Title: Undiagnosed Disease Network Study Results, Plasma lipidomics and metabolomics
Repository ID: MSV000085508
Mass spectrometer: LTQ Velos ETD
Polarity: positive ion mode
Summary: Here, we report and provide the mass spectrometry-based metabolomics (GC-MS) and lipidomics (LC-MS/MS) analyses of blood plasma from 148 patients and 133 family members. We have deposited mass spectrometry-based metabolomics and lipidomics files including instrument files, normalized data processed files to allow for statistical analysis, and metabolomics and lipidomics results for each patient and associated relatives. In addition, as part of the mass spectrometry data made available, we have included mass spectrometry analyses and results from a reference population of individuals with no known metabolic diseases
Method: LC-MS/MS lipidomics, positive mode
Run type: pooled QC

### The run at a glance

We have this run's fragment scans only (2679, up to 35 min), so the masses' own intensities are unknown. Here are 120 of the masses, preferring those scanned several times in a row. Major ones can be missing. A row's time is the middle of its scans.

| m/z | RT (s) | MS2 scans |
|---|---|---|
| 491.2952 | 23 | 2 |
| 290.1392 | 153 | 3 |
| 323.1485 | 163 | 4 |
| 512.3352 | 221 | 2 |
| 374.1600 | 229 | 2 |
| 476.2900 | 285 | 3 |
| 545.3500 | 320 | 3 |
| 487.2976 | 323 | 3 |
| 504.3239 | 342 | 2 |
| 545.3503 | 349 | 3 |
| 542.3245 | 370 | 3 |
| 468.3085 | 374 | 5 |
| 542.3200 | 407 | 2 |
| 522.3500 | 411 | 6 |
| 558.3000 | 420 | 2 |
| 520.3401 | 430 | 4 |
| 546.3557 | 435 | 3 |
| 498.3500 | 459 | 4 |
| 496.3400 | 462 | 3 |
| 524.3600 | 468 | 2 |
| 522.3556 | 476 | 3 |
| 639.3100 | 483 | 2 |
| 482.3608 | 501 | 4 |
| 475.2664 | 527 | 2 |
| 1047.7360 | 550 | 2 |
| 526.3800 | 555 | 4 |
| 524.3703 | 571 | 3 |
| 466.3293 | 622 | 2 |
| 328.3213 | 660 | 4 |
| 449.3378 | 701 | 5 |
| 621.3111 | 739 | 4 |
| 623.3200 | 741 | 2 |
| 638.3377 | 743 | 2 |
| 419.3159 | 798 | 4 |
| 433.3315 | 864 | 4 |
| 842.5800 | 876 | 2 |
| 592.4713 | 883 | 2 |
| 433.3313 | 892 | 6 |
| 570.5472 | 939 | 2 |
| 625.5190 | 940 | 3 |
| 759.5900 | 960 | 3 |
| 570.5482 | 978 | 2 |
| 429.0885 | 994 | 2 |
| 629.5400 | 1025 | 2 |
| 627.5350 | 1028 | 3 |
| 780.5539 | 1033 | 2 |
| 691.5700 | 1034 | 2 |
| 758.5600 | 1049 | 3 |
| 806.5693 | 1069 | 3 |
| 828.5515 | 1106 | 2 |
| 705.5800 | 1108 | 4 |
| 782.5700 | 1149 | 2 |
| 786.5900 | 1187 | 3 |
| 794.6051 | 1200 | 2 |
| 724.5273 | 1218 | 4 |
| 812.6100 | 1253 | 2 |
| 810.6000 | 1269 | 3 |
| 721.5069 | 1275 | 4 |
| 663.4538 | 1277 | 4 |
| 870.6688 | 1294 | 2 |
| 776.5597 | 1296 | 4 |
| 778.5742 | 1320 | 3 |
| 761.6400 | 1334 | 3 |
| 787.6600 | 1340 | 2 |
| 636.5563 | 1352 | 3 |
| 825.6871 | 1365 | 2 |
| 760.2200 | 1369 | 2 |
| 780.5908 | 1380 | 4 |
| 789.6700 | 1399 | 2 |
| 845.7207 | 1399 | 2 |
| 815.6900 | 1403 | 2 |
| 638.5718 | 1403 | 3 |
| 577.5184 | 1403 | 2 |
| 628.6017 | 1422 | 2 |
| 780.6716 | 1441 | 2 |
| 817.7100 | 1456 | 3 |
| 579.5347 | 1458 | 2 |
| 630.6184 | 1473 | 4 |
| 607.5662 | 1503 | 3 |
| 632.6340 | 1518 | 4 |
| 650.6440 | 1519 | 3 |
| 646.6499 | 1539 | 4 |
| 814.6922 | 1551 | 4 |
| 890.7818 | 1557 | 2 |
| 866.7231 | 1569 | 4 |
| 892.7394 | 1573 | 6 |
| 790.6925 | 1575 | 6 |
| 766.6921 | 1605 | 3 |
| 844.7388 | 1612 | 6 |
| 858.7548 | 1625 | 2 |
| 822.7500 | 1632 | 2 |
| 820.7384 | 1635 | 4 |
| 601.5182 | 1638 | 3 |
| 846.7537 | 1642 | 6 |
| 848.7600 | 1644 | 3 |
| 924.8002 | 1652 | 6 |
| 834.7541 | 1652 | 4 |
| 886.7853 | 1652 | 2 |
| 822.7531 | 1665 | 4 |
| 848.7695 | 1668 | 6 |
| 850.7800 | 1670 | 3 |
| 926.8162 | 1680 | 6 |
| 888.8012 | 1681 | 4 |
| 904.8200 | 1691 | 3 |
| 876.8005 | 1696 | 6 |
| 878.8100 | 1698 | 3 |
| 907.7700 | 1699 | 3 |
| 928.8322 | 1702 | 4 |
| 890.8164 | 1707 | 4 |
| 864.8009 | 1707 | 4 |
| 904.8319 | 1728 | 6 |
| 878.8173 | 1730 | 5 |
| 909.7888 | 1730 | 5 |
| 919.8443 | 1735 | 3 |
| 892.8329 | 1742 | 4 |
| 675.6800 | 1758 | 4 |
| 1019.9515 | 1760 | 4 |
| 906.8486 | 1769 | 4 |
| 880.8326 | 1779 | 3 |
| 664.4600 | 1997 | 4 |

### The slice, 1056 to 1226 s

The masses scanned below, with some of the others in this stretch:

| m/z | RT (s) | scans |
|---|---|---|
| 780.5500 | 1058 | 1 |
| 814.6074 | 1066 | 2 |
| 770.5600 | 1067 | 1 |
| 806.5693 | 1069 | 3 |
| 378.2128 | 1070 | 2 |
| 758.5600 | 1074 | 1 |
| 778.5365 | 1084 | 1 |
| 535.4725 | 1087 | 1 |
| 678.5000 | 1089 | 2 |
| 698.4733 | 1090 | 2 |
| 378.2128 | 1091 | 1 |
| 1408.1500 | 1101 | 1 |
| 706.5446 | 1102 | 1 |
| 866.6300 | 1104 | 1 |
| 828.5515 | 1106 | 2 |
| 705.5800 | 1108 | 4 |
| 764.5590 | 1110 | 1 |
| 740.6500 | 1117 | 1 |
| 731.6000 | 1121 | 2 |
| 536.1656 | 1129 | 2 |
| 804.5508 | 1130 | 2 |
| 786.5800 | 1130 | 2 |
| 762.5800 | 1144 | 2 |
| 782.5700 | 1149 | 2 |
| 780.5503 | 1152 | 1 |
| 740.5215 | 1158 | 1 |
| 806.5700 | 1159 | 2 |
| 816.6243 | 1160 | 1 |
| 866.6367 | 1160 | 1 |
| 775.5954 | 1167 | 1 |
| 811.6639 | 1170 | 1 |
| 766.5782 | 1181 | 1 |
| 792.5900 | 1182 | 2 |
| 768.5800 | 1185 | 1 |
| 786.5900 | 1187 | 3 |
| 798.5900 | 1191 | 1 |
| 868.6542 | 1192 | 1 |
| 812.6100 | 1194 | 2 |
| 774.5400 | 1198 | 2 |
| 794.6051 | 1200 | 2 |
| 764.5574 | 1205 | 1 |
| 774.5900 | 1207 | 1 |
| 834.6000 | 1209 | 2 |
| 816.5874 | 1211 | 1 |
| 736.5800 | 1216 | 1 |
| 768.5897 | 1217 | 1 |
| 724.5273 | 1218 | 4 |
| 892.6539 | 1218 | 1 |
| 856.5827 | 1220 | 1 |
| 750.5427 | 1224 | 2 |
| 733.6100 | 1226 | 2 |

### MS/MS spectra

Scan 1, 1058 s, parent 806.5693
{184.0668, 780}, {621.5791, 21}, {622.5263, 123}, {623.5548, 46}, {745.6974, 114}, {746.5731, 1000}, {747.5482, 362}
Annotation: Ion formula probably C46H81NO8P+.

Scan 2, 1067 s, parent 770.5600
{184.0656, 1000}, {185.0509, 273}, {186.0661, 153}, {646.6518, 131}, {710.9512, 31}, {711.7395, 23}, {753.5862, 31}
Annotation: Ion formula probably C43H79NO8P+. What was isolated is the M+2 isotope of that ion.

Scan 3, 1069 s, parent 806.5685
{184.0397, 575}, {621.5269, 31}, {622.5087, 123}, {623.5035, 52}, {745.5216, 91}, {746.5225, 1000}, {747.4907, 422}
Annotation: Probably PC 38:6, C46H80NO8P, as [M+H]+.
Fragment ions: m/z 184.0397 C11H6NO2+ | m/z 746.5225 C44H75O7P+•

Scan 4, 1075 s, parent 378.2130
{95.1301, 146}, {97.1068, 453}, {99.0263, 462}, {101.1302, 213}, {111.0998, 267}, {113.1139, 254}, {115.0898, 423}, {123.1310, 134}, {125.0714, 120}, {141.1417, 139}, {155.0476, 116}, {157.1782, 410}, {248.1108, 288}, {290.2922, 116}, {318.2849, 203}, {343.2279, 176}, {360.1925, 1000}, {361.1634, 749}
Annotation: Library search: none. Formula: undetermined. Small ions: 125.0714 C6H9N2O+.

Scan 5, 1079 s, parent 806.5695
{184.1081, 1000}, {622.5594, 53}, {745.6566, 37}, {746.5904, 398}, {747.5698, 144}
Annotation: Ion formula probably C46H81NO8P+. This scan alone may not settle the call.

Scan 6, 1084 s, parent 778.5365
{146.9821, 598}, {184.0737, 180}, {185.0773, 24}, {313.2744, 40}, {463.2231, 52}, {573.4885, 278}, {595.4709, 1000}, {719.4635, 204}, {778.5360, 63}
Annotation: Ion formula probably C42H78NNaO8P+.
Fragment ions: m/z 146.9821 C2H5NaO4P+ | m/z 313.2744 C19H37O3+ | m/z 463.2231 C23H37NaO6P+ | m/z 719.4635 C39H69NaO8P+ (loss of C3H9N) | m/z 778.5360 C42H78NNaO8P+ precursor

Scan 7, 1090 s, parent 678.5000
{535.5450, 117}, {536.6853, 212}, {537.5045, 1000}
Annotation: Reads as inorganic or metal-containing ion.

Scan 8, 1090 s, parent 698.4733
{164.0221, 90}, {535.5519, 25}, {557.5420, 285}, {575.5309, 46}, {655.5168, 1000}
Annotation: Ion formula C36H70NNaO8P+; adduct and structure open. This scan alone may not settle the call. Much of the strong signal is not assigned to this ion.

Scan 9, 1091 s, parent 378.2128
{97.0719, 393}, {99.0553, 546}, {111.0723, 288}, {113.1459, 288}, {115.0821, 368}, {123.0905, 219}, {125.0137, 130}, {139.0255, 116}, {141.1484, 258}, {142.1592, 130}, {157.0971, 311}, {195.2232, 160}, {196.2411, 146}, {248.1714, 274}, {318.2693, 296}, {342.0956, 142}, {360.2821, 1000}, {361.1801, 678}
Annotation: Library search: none. Formula: undetermined. Small ions: 157.0971 C7H13N2O2+, 142.1592 C9H20N+, 99.0553 C4H7N2O+.

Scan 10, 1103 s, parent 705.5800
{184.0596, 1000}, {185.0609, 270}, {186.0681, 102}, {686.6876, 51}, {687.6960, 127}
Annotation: Ion formula probably C40H82O7P+. This scan alone may not settle the call.

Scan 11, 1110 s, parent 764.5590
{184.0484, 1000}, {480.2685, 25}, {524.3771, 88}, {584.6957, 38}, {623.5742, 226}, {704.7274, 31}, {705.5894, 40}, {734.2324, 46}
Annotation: Ion formula probably C44H79NO7P+. This scan alone may not settle the call.

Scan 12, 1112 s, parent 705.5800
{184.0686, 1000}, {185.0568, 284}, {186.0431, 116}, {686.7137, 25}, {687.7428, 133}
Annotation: Ion formula probably C40H82O7P+. This scan alone may not settle the call. Much of the strong signal is not assigned to this ion.

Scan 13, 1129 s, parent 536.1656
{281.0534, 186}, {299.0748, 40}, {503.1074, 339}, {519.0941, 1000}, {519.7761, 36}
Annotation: Reads as siloxane background ion. This scan alone may not settle the call.

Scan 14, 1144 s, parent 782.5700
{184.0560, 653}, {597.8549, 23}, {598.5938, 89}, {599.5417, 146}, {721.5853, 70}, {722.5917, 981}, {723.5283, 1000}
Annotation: Ion formula probably C44H81NO8P+.

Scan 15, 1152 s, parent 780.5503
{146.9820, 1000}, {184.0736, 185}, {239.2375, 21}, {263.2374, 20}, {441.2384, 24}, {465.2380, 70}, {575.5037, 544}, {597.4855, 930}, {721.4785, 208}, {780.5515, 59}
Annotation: Likely formula C42H80NO8P ([M+Na]+, ion C42H80NNaO8P+). Likely class: Glycerophospholipids.
Fragment ions: m/z 146.9820 C2H5NaO4P+ | m/z 465.2380 C23H39NaO6P+ | m/z 721.4785 C39H71NaO8P+ (loss of C3H9N) | m/z 780.5515 C42H80NNaO8P+ precursor

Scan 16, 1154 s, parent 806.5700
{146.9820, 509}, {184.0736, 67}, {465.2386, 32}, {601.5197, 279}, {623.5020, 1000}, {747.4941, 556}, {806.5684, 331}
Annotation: Probably PC 36:3, C44H82NO8P, as [M+Na]+.
Fragment ions: m/z 146.9820 C2H5NaO4P+ | m/z 747.4941 C41H73NaO8P+ (loss of C3H9N) | m/z 806.5684 C44H82NNaO8P+ precursor

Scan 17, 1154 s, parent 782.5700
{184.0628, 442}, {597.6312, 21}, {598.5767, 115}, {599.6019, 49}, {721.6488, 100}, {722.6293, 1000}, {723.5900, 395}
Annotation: Ion formula C44H81NO8P+; adduct and structure open. Much of the strong signal is not assigned to this ion.

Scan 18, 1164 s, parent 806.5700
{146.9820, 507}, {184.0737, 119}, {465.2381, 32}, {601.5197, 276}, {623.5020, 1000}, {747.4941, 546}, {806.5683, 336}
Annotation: Probably PC 36:3, C44H82NO8P, as [M+Na]+.
Fragment ions: m/z 146.9820 C2H5NaO4P+ | m/z 747.4941 C41H73NaO8P+ (loss of C3H9N) | m/z 806.5683 C44H82NNaO8P+ precursor

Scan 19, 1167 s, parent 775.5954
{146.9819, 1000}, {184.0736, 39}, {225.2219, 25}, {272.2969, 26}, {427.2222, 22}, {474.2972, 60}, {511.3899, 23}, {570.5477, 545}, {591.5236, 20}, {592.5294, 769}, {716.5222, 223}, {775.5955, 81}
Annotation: Ion formula probably C42H84N2O8P+. This scan alone may not settle the call.
Fragment ions: m/z 474.2972 C24H45NO6P+ | m/z 570.5477 C35H72NO4+ | m/z 592.5294 C37H70NO4+ (loss of C5H14NO4P) | m/z 716.5222 C39H75NO8P+ (loss of C3H9N) | m/z 775.5955 C42H84N2O8P+ precursor

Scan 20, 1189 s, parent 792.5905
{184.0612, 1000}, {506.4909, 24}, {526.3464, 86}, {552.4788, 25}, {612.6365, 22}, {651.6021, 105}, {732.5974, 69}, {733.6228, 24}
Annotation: A weak lead: PC 38:4, C46H84NO8P, [M+H-H2O]+.
Fragment ions: m/z 184.0612 C8H10NO4+

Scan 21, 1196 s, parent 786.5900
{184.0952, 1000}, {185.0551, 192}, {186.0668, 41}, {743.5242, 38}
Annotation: Ion formula probably C44H83NO8P+. What was isolated is the M+2 isotope of that ion.

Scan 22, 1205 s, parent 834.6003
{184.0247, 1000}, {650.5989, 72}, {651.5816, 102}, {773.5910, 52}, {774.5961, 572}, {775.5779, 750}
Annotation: Likely formula C48H84NO8P ([M+H]+, ion C48H85NO8P+).
Fragment ions: m/z 184.0247 C7H6NO5+ | m/z 651.5816 C41H80O3P+ (loss of C7H5NO5) | m/z 774.5961 C47H83O6P+•

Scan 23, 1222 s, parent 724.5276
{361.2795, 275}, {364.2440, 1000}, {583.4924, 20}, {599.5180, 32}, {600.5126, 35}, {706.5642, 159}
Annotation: Ion formula probably C41H75NO7P+. This scan alone may not settle the call.

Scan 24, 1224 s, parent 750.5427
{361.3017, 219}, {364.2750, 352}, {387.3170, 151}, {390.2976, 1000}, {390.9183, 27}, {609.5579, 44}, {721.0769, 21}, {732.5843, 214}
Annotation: Ion formula probably C43H77NO7P+. This scan alone may not settle the call.

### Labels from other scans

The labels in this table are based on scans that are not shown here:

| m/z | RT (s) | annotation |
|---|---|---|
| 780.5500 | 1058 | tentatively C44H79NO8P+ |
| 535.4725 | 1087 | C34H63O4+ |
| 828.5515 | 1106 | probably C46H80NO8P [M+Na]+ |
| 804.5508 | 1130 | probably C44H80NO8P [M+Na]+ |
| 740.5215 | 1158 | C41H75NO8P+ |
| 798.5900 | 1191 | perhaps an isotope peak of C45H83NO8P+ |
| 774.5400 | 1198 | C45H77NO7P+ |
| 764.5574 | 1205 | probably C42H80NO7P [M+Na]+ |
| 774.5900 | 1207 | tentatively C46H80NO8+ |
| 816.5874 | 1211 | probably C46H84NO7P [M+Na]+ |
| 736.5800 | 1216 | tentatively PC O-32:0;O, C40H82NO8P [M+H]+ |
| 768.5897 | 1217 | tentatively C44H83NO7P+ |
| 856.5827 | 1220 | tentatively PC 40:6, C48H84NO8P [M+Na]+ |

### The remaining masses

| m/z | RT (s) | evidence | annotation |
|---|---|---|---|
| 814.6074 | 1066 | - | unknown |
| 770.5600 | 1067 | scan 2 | perhaps an isotope peak of C43H79NO8P+ |
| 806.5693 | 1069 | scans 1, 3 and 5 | likely PC 38:6, C46H80NO8P [M+H]+ |
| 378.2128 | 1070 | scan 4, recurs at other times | unknown (perhaps background, or a peak's tail) |
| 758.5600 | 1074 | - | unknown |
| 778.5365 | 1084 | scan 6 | tentatively C42H78NNaO8P+ |
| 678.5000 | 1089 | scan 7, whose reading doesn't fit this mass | unknown |
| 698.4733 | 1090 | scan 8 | probably C36H70NNaO8P+ (the spectrum may be mixed) |
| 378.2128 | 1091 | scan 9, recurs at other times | unknown (perhaps background, or a peak's tail) |
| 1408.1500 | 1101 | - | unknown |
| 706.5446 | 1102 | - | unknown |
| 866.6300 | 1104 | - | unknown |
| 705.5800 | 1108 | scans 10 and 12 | tentatively C40H82O7P+ |
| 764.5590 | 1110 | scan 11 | tentatively C44H79NO7P+ |
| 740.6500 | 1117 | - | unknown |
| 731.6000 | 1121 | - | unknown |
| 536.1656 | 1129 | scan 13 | probably a siloxane background ion |
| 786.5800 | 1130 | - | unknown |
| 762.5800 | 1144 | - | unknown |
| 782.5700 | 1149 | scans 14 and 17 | tentatively C44H81NO8P+ |
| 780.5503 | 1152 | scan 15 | probably C42H80NO8P [M+Na]+ |
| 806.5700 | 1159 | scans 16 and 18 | likely PC 36:3, C44H82NO8P [M+Na]+ |
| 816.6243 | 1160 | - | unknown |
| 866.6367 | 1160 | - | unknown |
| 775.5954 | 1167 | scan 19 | tentatively C42H84N2O8P+ |
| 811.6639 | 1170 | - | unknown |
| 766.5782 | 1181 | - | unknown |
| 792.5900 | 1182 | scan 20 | tentatively PC 38:4, C46H84NO8P [M+H-H2O]+ |
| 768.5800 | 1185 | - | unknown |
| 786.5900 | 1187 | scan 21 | perhaps an isotope peak of C44H83NO8P+ |
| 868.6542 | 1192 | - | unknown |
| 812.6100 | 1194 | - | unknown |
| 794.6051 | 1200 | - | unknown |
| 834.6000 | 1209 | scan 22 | probably C48H84NO8P [M+H]+ |
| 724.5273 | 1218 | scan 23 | tentatively C41H75NO7P+ |
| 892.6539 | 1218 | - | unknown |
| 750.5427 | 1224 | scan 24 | tentatively C43H77NO7P+ |
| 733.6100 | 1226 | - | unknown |